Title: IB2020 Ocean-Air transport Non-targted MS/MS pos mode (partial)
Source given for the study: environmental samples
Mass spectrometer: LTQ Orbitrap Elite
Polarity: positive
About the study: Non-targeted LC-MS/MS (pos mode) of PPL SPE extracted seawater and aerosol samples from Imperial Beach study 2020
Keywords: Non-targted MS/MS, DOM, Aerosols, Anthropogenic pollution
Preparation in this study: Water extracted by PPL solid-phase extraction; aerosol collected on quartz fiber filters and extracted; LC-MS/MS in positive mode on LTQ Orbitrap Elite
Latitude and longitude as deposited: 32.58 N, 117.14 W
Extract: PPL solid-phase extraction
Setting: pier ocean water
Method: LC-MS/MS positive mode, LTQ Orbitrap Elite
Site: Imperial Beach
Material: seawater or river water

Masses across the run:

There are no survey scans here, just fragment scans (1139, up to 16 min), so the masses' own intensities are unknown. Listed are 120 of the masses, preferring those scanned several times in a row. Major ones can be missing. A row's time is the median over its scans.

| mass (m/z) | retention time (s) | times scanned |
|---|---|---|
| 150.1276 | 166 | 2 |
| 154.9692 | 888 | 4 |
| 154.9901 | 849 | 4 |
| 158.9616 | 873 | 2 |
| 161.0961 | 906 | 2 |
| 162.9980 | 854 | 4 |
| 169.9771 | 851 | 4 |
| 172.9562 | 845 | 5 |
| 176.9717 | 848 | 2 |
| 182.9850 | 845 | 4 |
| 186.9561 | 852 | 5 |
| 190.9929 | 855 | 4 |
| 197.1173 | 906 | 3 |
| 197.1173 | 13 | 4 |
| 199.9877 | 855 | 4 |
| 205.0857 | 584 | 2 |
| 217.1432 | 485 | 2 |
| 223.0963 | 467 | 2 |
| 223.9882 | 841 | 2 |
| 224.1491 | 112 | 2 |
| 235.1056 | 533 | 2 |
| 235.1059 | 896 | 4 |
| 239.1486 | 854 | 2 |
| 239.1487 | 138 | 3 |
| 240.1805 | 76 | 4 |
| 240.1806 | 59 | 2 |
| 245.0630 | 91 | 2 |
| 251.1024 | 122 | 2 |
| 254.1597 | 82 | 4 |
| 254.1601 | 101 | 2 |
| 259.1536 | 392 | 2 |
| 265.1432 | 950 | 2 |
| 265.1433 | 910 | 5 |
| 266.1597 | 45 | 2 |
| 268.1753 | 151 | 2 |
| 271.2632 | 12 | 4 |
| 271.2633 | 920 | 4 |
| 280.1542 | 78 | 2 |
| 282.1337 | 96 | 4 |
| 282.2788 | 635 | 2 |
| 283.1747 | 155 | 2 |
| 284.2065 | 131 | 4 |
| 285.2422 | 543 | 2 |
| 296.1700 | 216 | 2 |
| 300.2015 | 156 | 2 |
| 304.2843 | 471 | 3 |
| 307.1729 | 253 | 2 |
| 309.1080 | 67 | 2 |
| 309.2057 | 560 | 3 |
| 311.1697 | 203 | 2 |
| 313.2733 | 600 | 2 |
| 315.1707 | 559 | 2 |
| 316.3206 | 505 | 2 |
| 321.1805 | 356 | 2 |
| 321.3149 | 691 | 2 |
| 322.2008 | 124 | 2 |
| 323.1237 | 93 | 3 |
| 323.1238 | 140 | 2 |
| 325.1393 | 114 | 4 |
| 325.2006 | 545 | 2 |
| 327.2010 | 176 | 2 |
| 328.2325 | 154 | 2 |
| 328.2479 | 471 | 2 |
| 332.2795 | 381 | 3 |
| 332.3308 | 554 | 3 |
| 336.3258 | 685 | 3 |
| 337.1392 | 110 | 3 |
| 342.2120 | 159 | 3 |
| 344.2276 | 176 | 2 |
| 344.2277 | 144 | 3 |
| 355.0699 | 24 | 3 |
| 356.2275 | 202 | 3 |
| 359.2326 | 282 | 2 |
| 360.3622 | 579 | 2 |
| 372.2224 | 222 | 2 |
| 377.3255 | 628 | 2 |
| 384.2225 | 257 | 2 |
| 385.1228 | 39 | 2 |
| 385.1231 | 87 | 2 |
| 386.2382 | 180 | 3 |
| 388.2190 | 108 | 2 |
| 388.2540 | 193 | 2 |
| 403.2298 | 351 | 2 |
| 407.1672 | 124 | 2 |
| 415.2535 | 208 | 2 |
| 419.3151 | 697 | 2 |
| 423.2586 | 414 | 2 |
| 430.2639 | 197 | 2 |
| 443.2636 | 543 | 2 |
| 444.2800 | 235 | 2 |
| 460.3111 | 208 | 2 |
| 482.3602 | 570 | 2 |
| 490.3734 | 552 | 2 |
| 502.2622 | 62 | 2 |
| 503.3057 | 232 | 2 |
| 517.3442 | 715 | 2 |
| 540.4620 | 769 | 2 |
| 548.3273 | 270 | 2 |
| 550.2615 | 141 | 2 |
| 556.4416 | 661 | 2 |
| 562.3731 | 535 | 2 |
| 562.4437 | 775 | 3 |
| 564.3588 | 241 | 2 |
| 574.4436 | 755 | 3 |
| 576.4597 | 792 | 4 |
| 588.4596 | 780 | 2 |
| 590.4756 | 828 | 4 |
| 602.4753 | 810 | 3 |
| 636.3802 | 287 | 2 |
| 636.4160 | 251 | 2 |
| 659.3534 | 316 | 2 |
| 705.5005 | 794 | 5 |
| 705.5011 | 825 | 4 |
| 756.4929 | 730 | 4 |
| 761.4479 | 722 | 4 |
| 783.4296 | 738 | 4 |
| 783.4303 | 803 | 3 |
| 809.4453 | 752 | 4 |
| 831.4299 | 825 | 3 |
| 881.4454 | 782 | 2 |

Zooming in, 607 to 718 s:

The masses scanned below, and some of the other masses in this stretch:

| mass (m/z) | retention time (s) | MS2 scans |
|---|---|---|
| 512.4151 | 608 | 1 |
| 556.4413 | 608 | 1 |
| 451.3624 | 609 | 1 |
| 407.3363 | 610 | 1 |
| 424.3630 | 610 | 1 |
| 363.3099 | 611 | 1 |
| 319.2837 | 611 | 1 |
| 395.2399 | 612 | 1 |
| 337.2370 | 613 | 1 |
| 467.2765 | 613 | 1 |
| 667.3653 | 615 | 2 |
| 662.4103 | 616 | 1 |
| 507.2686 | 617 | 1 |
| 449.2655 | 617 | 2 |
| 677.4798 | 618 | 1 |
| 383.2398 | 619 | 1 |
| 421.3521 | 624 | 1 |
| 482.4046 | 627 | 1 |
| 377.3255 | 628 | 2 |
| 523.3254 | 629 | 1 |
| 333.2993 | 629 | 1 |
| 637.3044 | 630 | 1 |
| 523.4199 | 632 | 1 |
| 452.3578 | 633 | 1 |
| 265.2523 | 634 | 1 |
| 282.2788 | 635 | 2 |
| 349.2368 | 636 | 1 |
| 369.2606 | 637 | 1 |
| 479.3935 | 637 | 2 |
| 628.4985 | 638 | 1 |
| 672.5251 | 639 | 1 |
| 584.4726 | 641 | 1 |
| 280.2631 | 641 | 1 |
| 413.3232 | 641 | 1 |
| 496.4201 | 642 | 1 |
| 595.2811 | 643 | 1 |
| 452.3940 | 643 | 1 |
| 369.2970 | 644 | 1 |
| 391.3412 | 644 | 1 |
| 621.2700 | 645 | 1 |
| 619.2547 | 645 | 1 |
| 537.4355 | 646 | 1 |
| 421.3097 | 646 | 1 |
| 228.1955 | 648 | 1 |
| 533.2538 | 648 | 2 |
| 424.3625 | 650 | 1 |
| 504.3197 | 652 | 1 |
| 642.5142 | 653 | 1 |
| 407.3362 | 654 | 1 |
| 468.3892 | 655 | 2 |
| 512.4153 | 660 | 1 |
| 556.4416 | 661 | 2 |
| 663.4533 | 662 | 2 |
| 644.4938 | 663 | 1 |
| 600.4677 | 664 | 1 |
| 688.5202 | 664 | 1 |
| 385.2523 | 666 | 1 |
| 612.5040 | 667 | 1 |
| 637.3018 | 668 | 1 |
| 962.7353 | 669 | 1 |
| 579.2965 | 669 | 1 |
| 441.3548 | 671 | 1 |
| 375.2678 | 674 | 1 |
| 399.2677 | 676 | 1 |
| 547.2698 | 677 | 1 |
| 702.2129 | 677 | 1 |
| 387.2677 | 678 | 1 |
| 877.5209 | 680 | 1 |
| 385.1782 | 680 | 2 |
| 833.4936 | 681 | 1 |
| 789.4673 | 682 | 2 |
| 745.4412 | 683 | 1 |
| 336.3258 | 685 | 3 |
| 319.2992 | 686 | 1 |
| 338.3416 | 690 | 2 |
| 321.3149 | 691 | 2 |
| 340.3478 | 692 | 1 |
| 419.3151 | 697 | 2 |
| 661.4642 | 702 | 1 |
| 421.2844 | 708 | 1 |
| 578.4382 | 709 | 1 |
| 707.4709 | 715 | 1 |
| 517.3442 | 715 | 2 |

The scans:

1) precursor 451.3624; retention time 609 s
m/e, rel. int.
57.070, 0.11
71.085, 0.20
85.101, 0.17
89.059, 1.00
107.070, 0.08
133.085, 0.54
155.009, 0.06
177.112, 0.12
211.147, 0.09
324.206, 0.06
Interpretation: C24H51O7+; most likely C24H50O7 as [M+H]+. No structure assigned.
Peaks:
211.147 C16H19+
107.070 C4H11O3+
85.101 C6H13+
71.085 C5H11+
57.070 C4H9+
Structure candidates for C24H50O7 [M+H]+, most likely first:
Hexaethylene glycol monododecyl ether, CCCCCCCCCCCCOCCOCCOCCOCCOCCOCCO, p=46%
CCCCCCCCCCCCC(O)COCCOCCOCCOCCOCCO, p=3%
none of these, p=51%

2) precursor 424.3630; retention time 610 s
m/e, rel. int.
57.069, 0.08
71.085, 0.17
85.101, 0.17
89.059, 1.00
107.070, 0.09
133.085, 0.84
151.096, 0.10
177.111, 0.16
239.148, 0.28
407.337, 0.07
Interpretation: [M+NH4]+ of C22H46O6; probably Laureth-5, CCCCCCCCCCCCOCCOCCOCCOCCOCCO or a near isomer.
Peaks:
239.148 C10H23O6+ (loss of C12H27N)
151.096 C6H15O4+
107.070 C4H11O3+
85.101 C6H13+
71.085 C5H11+
57.069 C4H9+

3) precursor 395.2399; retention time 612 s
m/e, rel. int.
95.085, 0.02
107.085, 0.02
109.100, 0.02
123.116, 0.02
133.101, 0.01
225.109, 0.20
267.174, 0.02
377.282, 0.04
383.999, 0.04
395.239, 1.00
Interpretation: C20H36NaO6+; most likely C20H36O6 as [M+Na]+. No structure assigned. Likely class: Fatty Acyls. This ion alone may not settle the call.
Peaks:
395.239 C20H36NaO6+ (precursor)
267.174 C19H23O+
225.109 C10H18NaO4+ (loss of C10H18O2)
133.101 C10H13+
123.116 C9H15+
109.100 C8H13+
107.085 C8H11+
95.085 C7H11+

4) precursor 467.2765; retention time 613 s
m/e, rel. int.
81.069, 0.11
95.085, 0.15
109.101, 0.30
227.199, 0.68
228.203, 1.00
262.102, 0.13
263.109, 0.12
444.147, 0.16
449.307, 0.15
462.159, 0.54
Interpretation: Small ions: 109.101 C8H13+, 95.085 C7H11+, 81.069 C6H9+. Formula: undetermined. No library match.

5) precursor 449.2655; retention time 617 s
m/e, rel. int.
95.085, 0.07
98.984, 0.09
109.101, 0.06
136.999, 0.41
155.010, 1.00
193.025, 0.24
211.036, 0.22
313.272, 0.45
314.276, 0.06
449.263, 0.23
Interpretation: Small ions: 109.101 C8H13+, 95.085 C7H11+. Formula candidates: C22H42O7P+, score 0.40. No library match.

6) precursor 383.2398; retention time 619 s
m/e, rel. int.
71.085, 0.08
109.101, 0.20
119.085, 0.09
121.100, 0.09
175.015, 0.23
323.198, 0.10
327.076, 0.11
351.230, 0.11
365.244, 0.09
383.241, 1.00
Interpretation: Best ion formula, uncertain: C21H35O6+.
Peaks:
383.241 C21H35O6+ (precursor)
121.100 C9H13+
119.085 C9H11+
109.101 C8H13+
71.085 C5H11+

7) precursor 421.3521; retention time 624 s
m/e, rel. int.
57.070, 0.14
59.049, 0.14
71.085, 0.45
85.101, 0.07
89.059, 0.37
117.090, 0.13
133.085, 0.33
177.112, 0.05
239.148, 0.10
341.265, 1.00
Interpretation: C23H49O6+; most likely C23H48O6 as [M+H]+. No structure assigned. Likely class: Organooxygen compounds.
Peaks:
239.148 C10H23O6+ (loss of C13H26)
117.090 C6H13O2+
85.101 C6H13+
71.085 C5H11+
59.049 C3H7O+
57.070 C4H9+

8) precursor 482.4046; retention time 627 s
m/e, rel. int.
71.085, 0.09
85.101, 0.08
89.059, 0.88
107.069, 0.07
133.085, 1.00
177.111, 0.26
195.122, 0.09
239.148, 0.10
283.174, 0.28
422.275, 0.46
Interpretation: [M+NH4]+ of C25H52O7; a weak lead is CCCCCCCCCCCCCOCCOCCOCCOCCOCCOCCO or something close to it. Likely class: Organooxygen compounds.
Peaks:
283.174 C12H27O7+ (loss of C13H29N)
239.148 C10H23O6+
195.122 C8H19O5+
107.069 C4H11O3+
85.101 C6H13+
71.085 C5H11+
Structure candidates for C25H52O7 [M+NH4]+, most likely first:
CCCCCCCCCCCCCOCCOCCOCCOCCOCCOCCO, p=30%
none of these, p=70%

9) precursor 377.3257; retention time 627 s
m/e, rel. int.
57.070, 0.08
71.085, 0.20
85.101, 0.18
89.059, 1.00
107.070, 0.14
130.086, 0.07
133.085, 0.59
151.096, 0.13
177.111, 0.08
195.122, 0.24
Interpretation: [M+H]+ of C21H44O5; a weak lead is 2-[2-[2-(2-tridecoxyethoxy)ethoxy]ethoxy]ethanol, CCCCCCCCCCCCCOCCOCCOCCOCCO or something close to it. Likely class: Organooxygen compounds.
Peaks:
195.122 C8H19O5+ (loss of C13H26)
151.096 C6H15O4+
107.070 C4H11O3+
85.101 C6H13+
71.085 C5H11+
57.070 C4H9+

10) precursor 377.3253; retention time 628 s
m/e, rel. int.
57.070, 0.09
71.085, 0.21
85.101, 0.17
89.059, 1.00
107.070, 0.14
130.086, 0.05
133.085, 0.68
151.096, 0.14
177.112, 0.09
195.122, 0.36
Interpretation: [M+H]+ of C21H44O5; a weak lead is 2-[2-[2-(2-tridecoxyethoxy)ethoxy]ethoxy]ethanol, CCCCCCCCCCCCCOCCOCCOCCOCCO or something close to it. Likely class: Organooxygen compounds.
Peaks:
195.122 C8H19O5+ (loss of C13H26)
151.096 C6H15O4+
107.070 C4H11O3+
85.101 C6H13+
71.085 C5H11+
57.070 C4H9+

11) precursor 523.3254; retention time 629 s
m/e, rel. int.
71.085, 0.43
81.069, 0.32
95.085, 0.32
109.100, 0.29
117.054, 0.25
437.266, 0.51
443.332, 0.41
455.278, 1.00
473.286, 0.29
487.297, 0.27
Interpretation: C29H47O8+; most likely C29H46O8 as [M+H]+. No structure assigned. A better scan would help confirm this.
Peaks:
455.278 C28H39O5+
437.266 C28H37O4+
117.054 C5H9O3+
109.100 C8H13+
95.085 C7H11+
81.069 C6H9+
71.085 C5H11+

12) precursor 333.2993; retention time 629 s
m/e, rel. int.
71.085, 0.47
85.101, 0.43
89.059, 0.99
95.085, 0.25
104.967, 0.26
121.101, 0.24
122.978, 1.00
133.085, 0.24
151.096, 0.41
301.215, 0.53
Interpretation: C19H41O4+; most likely C19H40O4 as [M+H]+. No structure assigned.
Peaks:
151.096 C6H15O4+ (loss of C13H26)
121.101 C9H13+
95.085 C7H11+
85.101 C6H13+
71.085 C5H11+
Structure candidates for C19H40O4 [M+H]+, most likely first:
2-[2-(2-tridecoxyethoxy)ethoxy]ethanol, CCCCCCCCCCCCCOCCOCCOCCO, p=26%
none of these, p=74%

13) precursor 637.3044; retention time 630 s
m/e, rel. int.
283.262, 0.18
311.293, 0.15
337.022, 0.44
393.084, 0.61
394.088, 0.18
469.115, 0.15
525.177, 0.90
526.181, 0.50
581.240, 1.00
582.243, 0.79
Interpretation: Best ion formula, uncertain: C33H51O8P2+.
Peaks:
581.240 C29H43O8P2+ (loss of C4H8)
525.177 C25H35O8P2+ (loss of C8H16)
469.115 C21H27O8P2+ (loss of C12H24)
393.084 C15H23O8P2+
337.022 C11H15O8P2+
311.293 C20H39O2+
283.262 C18H35O2+
Structure candidates for C33H50O8P2 [M+H]+, most likely first:
CC(C)(C)c1ccc(OP2(=O)OCC3(CO2)COP(=O)(Oc2ccc(C(C)(C)C)cc2C(C)(C)C)OC3)c(C(C)(C)C)c1, p=47%
none of these, p=53%

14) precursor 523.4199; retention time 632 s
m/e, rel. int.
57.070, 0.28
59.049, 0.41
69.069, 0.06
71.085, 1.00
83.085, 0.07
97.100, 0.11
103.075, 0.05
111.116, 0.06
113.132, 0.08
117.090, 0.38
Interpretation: Best ion formula, uncertain: C28H59O8+.
Peaks:
117.090 C6H13O2+
113.132 C8H17+
111.116 C8H15+
103.075 C5H11O2+
97.100 C7H13+
83.085 C6H11+
71.085 C5H11+
69.069 C5H9+
59.049 C3H7O+
57.070 C4H9+

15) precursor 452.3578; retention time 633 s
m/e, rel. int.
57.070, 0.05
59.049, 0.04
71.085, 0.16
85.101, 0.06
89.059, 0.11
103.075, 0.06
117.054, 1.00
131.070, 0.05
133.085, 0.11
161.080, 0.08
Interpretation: [M+NH4]+ of C23H46O7; a weak lead is CCCCCCCCCCCCOCCOCCOCCOCCOCC(=O)OC or something close to it. Likely class: Carboxylic acids and derivatives.
Peaks:
161.080 C7H13O4+
133.085 C6H13O3+
131.070 C6H11O3+
117.054 C5H9O3+
103.075 C5H11O2+
89.059 C4H9O2+
85.101 C6H13+
71.085 C5H11+
59.049 C3H7O+
57.070 C4H9+

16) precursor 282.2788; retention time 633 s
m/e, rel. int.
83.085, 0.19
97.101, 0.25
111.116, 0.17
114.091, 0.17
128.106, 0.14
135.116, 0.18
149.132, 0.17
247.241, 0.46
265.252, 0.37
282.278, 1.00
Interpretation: A weak lead: FA 18:1 amide, C18H35NO, [M+H]+.
Peaks:
282.278 C18H36NO+ (precursor)
265.252 C18H33O+ (loss of NH3)
247.241 C18H31+ (loss of H2O + NH3)
149.132 C11H17+
135.116 C10H15+
128.106 C7H14NO+ (loss of C11H22)
114.091 C6H12NO+ (loss of C12H24)
111.116 C8H15+ (loss of C10H21NO)
97.101 C7H13+ (loss of C11H23NO)
83.085 C6H11+ (loss of C12H25NO)

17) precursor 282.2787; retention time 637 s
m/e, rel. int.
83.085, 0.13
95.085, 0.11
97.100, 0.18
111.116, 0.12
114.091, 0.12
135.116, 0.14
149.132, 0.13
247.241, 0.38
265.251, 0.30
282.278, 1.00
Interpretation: A weak lead: FA 18:1 amide, C18H35NO, [M+H]+.
Peaks:
282.278 C18H36NO+ (precursor)
265.251 C18H33O+ (loss of NH3)
247.241 C18H31+ (loss of H2O + NH3)
149.132 C11H17+
135.116 C10H15+
114.091 C6H12NO+ (loss of C12H24)
111.116 C8H15+ (loss of C10H21NO)
97.100 C7H13+ (loss of C11H23NO)
95.085 C7H11+ (loss of C11H25NO)
83.085 C6H11+ (loss of C12H25NO)

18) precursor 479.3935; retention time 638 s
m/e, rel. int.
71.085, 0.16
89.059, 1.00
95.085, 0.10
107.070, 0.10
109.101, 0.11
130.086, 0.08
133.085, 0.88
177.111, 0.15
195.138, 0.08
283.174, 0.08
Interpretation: C26H55O7+; most likely C26H54O7 as [M+H]+. No structure assigned.
Peaks:
283.174 C12H27O7+ (loss of C14H28)
195.138 C12H19O2+
109.101 C8H13+
107.070 C4H11O3+
95.085 C7H11+
71.085 C5H11+

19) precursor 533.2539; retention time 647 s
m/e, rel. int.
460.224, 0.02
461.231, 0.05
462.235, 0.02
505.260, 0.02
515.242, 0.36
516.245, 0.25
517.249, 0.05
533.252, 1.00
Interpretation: Best ion formula, uncertain: C33H33N4O3+.
Peaks:
533.252 C33H33N4O3+ (precursor)
515.242 C33H31N4O2+ (loss of H2O)
461.231 C30H29N4O+ (loss of C3H4O2)

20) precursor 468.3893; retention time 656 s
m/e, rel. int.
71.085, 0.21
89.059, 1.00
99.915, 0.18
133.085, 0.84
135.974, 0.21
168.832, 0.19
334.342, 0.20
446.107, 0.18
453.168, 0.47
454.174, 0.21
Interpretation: [M+NH4]+ of C24H50O7; a weak lead is Hexaethylene glycol monododecyl ether, CCCCCCCCCCCCOCCOCCOCCOCCOCCOCCO or something close to it. Likely class: Organooxygen compounds. A better scan would help confirm this.
Peaks:
71.085 C5H11+

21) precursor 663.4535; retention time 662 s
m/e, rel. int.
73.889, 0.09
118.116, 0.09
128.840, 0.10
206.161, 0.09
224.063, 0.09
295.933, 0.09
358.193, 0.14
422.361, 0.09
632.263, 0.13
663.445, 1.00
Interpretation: Composition C42H64O4P+; not identified further. A better scan would help confirm this.

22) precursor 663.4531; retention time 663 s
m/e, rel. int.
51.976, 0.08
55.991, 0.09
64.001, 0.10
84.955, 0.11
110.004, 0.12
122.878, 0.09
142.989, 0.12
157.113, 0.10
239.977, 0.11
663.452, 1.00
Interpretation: Composition C42H64O4P+; not identified further. A better scan would help confirm this.

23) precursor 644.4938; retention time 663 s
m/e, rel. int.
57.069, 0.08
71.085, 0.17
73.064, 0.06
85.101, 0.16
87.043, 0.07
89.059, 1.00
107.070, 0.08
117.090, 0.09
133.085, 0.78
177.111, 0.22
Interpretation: [M+NH4]+ of C32H66O11; a weak lead is CCCCCCCCCCCCOCCOCCOCCOCCOCCOCCOCCOCCOCCOCCO or something close to it. Likely class: Organooxygen compounds.
Peaks:
177.111 C8H17O4+
133.085 C6H13O3+
117.090 C6H13O2+
107.070 C4H11O3+
89.059 C4H9O2+
87.043 C4H7O2+
85.101 C6H13+
73.064 C4H9O+
71.085 C5H11+
57.069 C4H9+

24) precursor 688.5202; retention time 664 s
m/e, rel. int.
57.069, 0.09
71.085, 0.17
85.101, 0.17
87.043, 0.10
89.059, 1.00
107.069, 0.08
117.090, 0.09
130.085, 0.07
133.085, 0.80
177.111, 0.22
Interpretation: [M+NH4]+ of C34H70O12; a weak lead is CCCCCCCCCCCCOCCOCCOCCOCCOCCOCCOCCOCCOCCOCCOCCO or something close to it.
Peaks:
177.111 C8H17O4+
133.085 C6H13O3+
117.090 C6H13O2+
107.069 C4H11O3+
89.059 C4H9O2+
87.043 C4H7O2+
85.101 C6H13+
71.085 C5H11+
57.069 C4H9+

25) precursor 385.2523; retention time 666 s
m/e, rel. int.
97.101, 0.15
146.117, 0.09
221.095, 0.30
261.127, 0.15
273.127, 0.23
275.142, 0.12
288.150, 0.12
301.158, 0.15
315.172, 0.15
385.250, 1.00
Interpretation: Small ions: 97.101 C7H13+. Formula: undetermined. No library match.

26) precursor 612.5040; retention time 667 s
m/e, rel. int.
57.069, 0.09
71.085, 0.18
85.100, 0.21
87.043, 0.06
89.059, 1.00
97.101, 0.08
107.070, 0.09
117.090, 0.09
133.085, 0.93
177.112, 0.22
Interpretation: [M+NH4]+ of C32H66O9; a weak lead is CCCCCCCCCCCCCCCCOCCOCCOCCOCCOCCOCCOCCOCCO or something close to it. Likely class: Organooxygen compounds.
Peaks:
117.090 C6H13O2+
107.070 C4H11O3+
97.101 C7H13+
87.043 C4H7O2+
85.100 C6H13+
71.085 C5H11+
57.069 C4H9+

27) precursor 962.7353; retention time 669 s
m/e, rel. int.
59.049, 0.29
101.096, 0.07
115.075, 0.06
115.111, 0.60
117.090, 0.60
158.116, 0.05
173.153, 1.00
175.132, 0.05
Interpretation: Best ion formula, uncertain: C49H104NO16+.
Peaks:
175.132 C9H19O3+
173.153 C10H21O2+
158.116 C8H16NO2+
117.090 C6H13O2+
115.111 C7H15O+
115.075 C6H11O2+
101.096 C6H13O+
59.049 C3H7O+
Structure candidates for C49H100O16 [M+NH4]+, most likely first:
CCCCOCC(C)OCC(C)OCC(C)OCC(C)OCC(C)OCC(C)OCC(C)OCC(C)OCC(C)OCC(C)OCC(C)OCC(C)OCC(C)OCC(C)OCC(C)O (in silico), p=13%
none of these, p=87%

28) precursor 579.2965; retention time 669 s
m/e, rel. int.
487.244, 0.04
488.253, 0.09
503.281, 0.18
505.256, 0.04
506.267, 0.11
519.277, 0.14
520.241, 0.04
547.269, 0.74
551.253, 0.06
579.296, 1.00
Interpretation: Best ion formula, uncertain: C35H39N4O4+. Likely class: Tetrapyrroles and derivatives.
Peaks:
579.296 C35H39N4O4+ (precursor)
547.269 C34H35N4O3+ (loss of CH4O)
506.267 C34H36NO3+ (loss of CH3N3O)
488.253 C32H32N4O+•
Structure candidates for C35H38N4O4 [M+H]+, most likely first:
C=Cc1c2[nH]c(c1C)C=C1NC(=C3c4[nH]c(c(C)c4C(=O)C3C(=O)OC)C=c3[nH]c(c(C)c3CC)=C2)C(CCC=O)C1C, p=18%
C=Cc1c2[nH]c(c1C)C=C1NC(=C3c4[nH]c(c(C)c4C(=O)C3C(=O)OC)C=c3[nH]c(c(C=O)c3CC)=C2)C(CCC)C1C, p=13%
C=Cc1c(C)c2cc3nc(cc4nc(cc5[nH]c(cc1[nH]2)c(C)c5CC)C(C)=C4CCC(=O)OC)C(CCC(=O)O)=C3C, p=5%
CCc1c(C)c2cc3[nH]c(cc4nc(c5c6nc(cc1[nH]2)C(C)=C6CC5)C(CCC(=O)OC)C4C)c(C)c3C=CC(=O)O, p=3%
none of these, p=61%

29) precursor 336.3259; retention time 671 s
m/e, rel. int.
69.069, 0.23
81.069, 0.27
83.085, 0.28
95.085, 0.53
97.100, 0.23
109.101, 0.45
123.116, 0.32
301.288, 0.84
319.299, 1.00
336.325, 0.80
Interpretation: A weak lead: FA 22:2 amide, C22H41NO, [M+H]+.
Peaks:
336.325 C22H42NO+ (precursor)
319.299 C22H39O+ (loss of NH3)
301.288 C22H37+ (loss of H2O + NH3)
123.116 C9H15+
109.101 C8H13+
97.100 C7H13+
95.085 C7H11+
83.085 C6H11+
81.069 C6H9+
69.069 C5H9+

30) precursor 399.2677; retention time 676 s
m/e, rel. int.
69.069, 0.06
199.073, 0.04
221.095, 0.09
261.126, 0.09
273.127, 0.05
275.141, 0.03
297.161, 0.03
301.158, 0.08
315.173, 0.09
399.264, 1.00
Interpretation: Formula candidates: C29H35O+, score 0.77. Under C29H35O+: fragment formulas: 315.173 C23H23O+, 301.158 C22H21O+, 275.141 C20H19O+, 261.126 C19H17O+, 221.095 C16H13O+, 69.069 C5H9+. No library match.

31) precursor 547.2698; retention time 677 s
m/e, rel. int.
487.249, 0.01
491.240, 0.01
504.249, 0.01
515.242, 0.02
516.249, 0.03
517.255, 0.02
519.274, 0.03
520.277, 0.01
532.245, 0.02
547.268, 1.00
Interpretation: Best ion formula, uncertain: C34H35N4O3+.
Peaks:
547.268 C34H35N4O3+ (precursor)
532.245 C33H32N4O3+•
519.274 C33H35N4O2+ (loss of CO)
516.249 C33H32N4O2+•
515.242 C33H31N4O2+ (loss of CH4O)
504.249 C32H32N4O2+•
Structure candidates for C34H34N4O3 [M+H]+, most likely first:
C=CC1=C(C)C2=NC1=CC1=NC(=CC3=C(C)C4=C(O)C5(OC)C(=O)CCC6C(=C5C4=N3)NC(=C2)C6C)C(CC)=C1C, p=45%
none of these, p=55%

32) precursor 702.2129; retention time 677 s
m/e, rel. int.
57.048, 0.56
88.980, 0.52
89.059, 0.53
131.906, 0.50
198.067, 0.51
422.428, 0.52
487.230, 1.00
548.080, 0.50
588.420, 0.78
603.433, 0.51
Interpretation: Reads as siloxane background ion. A better scan would help confirm this.

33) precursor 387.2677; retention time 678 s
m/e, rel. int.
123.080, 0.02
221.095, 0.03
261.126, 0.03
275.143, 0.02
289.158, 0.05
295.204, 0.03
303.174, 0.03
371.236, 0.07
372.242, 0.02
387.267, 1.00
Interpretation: Formula candidates: C28H35O+, score 0.88. Under C28H35O+: peaks explained: 371.236 C27H31O+, 303.174 C22H23O+, 295.204 C21H27O+, 289.158 C21H21O+, 261.126 C19H17O+, 221.095 C16H13O+, 123.080 C8H11O+. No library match.

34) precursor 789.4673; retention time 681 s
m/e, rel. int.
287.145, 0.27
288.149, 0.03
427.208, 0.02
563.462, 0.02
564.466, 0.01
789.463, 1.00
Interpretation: Best ion formula, uncertain: C42H71NaO10P+.
Peaks:
789.463 C42H71NaO10P+ (precursor)
563.462 C33H64NaO5+
287.145 C12H24NaO6+

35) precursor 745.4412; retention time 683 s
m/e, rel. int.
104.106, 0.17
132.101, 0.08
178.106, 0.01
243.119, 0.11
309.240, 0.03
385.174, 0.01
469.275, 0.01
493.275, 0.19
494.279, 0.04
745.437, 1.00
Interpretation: Small ions: 132.101 C6H14NO2+, 104.106 C5H14NO+. Formula: undetermined. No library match.

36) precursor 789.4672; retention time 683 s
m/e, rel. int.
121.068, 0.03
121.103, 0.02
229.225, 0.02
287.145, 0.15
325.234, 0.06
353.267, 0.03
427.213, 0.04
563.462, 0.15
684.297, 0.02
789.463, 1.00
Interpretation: Best ion formula, uncertain: C42H71NaO10P+.
Peaks:
789.463 C42H71NaO10P+ (precursor)
563.462 C33H64NaO5+
353.267 C21H37O4+
325.234 C17H34NaO4+
287.145 C12H24NaO6+

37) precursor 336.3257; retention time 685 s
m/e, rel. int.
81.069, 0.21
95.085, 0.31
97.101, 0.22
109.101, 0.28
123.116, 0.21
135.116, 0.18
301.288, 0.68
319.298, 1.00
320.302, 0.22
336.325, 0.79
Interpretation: A weak lead: FA 22:2 amide, C22H41NO, [M+H]+.
Peaks:
336.325 C22H42NO+ (precursor)
319.298 C22H39O+ (loss of NH3)
301.288 C22H37+ (loss of H2O + NH3)
135.116 C10H15+
123.116 C9H15+
109.101 C8H13+
97.101 C7H13+
95.085 C7H11+
81.069 C6H9+

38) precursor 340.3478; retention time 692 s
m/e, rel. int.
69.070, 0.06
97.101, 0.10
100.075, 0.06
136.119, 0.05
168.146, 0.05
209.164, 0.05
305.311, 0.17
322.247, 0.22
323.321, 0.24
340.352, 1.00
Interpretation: Small ions: 97.101 C7H13+, 69.070 C5H9+. Formula: undetermined. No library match.

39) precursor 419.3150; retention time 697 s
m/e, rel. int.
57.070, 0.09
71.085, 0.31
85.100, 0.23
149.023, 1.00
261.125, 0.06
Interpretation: Formula candidates: C26H43O4+, score 0.81. If right, neutral C26H42O4, [M+H]+. Under C26H43O4+: fragments: 149.023 C8H5O3+, 85.100 C6H13+, 71.085 C5H11+, 57.070 C4H9+. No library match.

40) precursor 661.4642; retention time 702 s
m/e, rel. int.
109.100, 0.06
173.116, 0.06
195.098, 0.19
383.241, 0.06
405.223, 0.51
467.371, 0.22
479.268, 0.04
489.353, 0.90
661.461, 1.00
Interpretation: Best ion formula, uncertain: C37H66NaO8+.
Peaks:
661.461 C37H66NaO8+ (precursor)
489.353 C28H50NaO5+ (loss of C9H16O3)
467.371 C28H51O5+ (loss of C9H15NaO3)
405.223 C21H34NaO6+
383.241 C21H35O6+
195.098 C9H16NaO3+
173.116 C9H17O3+
109.100 C8H13+

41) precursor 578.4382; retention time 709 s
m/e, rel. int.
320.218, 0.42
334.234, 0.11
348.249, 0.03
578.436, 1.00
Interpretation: Best ion formula, uncertain: C32H61NNaO6+.
Peaks:
578.436 C32H61NNaO6+ (precursor)
348.249 C19H35NNaO3+
334.234 C18H33NNaO3+
320.218 C17H31NNaO3+

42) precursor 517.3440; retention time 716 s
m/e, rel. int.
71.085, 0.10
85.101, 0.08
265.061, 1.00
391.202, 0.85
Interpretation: Best ion formula, uncertain: C31H50O4P+.
Peaks:
391.202 C22H32O4P+ (loss of C9H18)
265.061 C13H14O4P+
85.101 C6H13+
71.085 C5H11+

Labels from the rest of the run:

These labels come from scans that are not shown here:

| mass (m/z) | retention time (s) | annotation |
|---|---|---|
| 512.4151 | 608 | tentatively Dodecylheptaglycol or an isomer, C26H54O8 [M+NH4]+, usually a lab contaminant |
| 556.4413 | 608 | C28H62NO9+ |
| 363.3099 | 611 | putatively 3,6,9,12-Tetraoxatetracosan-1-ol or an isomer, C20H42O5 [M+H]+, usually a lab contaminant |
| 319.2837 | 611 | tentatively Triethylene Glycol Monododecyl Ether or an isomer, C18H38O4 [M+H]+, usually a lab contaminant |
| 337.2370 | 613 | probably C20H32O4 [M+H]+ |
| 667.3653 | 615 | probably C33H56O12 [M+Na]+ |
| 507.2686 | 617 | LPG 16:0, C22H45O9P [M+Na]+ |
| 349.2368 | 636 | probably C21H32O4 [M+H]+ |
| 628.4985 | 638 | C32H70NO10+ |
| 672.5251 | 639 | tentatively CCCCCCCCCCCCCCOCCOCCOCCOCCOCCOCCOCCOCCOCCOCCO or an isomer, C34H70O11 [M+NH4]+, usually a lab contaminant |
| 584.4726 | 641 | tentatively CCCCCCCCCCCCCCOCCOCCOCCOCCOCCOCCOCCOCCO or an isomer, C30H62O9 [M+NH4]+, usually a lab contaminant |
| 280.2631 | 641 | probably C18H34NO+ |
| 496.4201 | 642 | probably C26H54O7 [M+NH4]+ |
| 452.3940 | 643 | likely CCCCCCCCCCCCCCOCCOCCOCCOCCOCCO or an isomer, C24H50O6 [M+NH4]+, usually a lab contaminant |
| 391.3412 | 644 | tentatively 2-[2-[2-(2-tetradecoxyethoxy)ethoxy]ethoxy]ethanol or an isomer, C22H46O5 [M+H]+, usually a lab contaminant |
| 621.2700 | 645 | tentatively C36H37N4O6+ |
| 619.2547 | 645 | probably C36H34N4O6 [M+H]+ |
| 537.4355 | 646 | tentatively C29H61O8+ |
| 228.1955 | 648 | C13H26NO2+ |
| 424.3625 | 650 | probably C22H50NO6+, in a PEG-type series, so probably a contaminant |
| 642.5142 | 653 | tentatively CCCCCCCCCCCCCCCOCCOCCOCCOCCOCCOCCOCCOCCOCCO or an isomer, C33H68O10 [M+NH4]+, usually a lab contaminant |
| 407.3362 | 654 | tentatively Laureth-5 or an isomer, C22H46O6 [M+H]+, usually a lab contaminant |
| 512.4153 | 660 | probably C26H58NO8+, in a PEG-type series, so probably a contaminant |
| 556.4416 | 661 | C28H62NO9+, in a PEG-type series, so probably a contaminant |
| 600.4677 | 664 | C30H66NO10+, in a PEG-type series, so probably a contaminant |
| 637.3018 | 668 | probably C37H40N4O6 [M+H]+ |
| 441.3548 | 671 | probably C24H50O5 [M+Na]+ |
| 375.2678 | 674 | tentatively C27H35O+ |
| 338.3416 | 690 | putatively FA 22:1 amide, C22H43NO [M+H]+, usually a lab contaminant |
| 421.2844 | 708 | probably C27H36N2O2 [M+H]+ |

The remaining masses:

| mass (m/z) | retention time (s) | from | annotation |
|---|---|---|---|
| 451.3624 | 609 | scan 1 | probably C24H50O7 [M+H]+ |
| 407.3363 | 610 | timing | probably [M+H]+ of the molecule that gives 424.3630 (likely Laureth-5 or an isomer), usually a lab contaminant |
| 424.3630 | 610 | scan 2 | likely Laureth-5 or an isomer, C22H46O6 [M+NH4]+, usually a lab contaminant |
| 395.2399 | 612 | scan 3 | probably C20H36O6 [M+Na]+ |
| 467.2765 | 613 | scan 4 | unlabelled |
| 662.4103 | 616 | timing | probably [M+NH4]+ of the molecule that gives 667.3653 (C33H56O12) |
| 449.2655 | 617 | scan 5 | unlabelled |
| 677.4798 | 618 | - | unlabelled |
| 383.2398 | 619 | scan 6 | tentatively C21H35O6+ |
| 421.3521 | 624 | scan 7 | probably C23H48O6 [M+H]+ |
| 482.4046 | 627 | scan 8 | tentatively CCCCCCCCCCCCCOCCOCCOCCOCCOCCOCCO or an isomer, C25H52O7 [M+NH4]+, usually a lab contaminant |
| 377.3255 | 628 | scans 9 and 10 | tentatively 2-[2-[2-(2-tridecoxyethoxy)ethoxy]ethoxy]ethanol or an isomer, C21H44O5 [M+H]+, usually a lab contaminant |
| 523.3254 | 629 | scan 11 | probably C29H46O8 [M+H]+ |
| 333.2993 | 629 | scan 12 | probably C19H40O4 [M+H]+ |
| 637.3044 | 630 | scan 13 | tentatively C33H51O8P2+ |
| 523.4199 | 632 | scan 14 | tentatively C28H59O8+ |
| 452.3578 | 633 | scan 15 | tentatively CCCCCCCCCCCCOCCOCCOCCOCCOCC(=O)OC or an isomer, C23H46O7 [M+NH4]+, usually a lab contaminant |
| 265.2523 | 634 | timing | probably [M+H-NH3]+ of the molecule that gives 282.2788 (tentatively FA 18:1 amide), usually a lab contaminant |
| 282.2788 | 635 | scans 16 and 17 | tentatively FA 18:1 amide, C18H35NO [M+H]+, usually a lab contaminant |
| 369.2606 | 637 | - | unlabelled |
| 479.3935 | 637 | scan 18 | probably C26H54O7 [M+H]+ |
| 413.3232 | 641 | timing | probably [M+Na]+ of the molecule that gives 391.3412 (C22H46O5), usually a lab contaminant |
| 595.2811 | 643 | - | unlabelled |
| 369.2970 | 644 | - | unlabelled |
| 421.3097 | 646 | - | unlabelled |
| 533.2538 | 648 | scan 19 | tentatively C33H33N4O3+ |
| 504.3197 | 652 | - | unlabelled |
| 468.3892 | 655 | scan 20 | tentatively Hexaethylene glycol monododecyl ether or an isomer, C24H50O7 [M+NH4]+, usually a lab contaminant |
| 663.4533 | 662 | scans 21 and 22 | probably C42H64O4P+ |
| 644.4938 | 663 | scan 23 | tentatively CCCCCCCCCCCCOCCOCCOCCOCCOCCOCCOCCOCCOCCOCCO or an isomer, C32H66O11 [M+NH4]+, usually a lab contaminant |
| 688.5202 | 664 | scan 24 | tentatively CCCCCCCCCCCCOCCOCCOCCOCCOCCOCCOCCOCCOCCOCCOCCO or an isomer, C34H70O12 [M+NH4]+, usually a lab contaminant |
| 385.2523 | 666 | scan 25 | unlabelled |
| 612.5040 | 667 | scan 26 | tentatively CCCCCCCCCCCCCCCCOCCOCCOCCOCCOCCOCCOCCOCCO or an isomer, C32H66O9 [M+NH4]+, usually a lab contaminant |
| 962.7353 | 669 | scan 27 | tentatively C49H104NO16+ |
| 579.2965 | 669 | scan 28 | tentatively C35H39N4O4+ |
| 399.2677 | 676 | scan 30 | unlabelled |
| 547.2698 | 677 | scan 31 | tentatively C34H35N4O3+ |
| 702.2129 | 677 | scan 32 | probably a siloxane background ion |
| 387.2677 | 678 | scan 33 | unlabelled |
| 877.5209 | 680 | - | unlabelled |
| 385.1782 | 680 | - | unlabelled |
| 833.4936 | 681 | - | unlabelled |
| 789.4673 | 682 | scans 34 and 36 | tentatively C42H71NaO10P+ |
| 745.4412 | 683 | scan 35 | unlabelled |
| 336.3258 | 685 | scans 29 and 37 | tentatively FA 22:2 amide, C22H41NO [M+H]+, usually a lab contaminant |
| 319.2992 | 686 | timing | probably [M+H-NH3]+ of the molecule that gives 336.3258 (tentatively FA 22:2 amide), usually a lab contaminant |
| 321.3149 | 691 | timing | probably [M+H-NH3]+ of the molecule that gives 338.3416 (putatively FA 22:1 amide), usually a lab contaminant |
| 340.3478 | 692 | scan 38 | unlabelled |
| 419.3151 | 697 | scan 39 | unlabelled |
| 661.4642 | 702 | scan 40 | tentatively C37H66NaO8+ |
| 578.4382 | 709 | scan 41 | tentatively C32H61NNaO6+ |
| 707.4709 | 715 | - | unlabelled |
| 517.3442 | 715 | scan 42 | tentatively C31H50O4P+ |

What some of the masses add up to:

- At 610 s, 2 masses probably come from one molecule, likely Laureth-5 or an isomer (C22H46O6), usually a lab contaminant: 424.3630 [M+NH4]+ and 407.3363 [M+H]+.
- At 615 s, 2 masses probably come from one molecule, C33H56O12: 667.3653 [M+Na]+ and 662.4103 [M+NH4]+.
- At 635 s, 2 masses probably come from one molecule, tentatively FA 18:1 amide (C18H35NO), usually a lab contaminant: 282.2788 [M+H]+ and 265.2523 [M+H-NH3]+.
- At 644 s, 2 masses probably come from one molecule, tentatively 2-[2-[2-(2-tetradecoxyethoxy)ethoxy]ethoxy]ethanol or an isomer (C22H46O5), usually a lab contaminant: 391.3412 [M+H]+ and 413.3232 [M+Na]+.
- At 685 s, 2 masses probably come from one molecule, tentatively FA 22:2 amide (C22H41NO), usually a lab contaminant: 336.3258 [M+H]+ and 319.2992 [M+H-NH3]+.
- At 690 s, 2 masses probably come from one molecule, putatively FA 22:1 amide (C22H43NO), usually a lab contaminant: 338.3416 [M+H]+ and 321.3149 [M+H-NH3]+.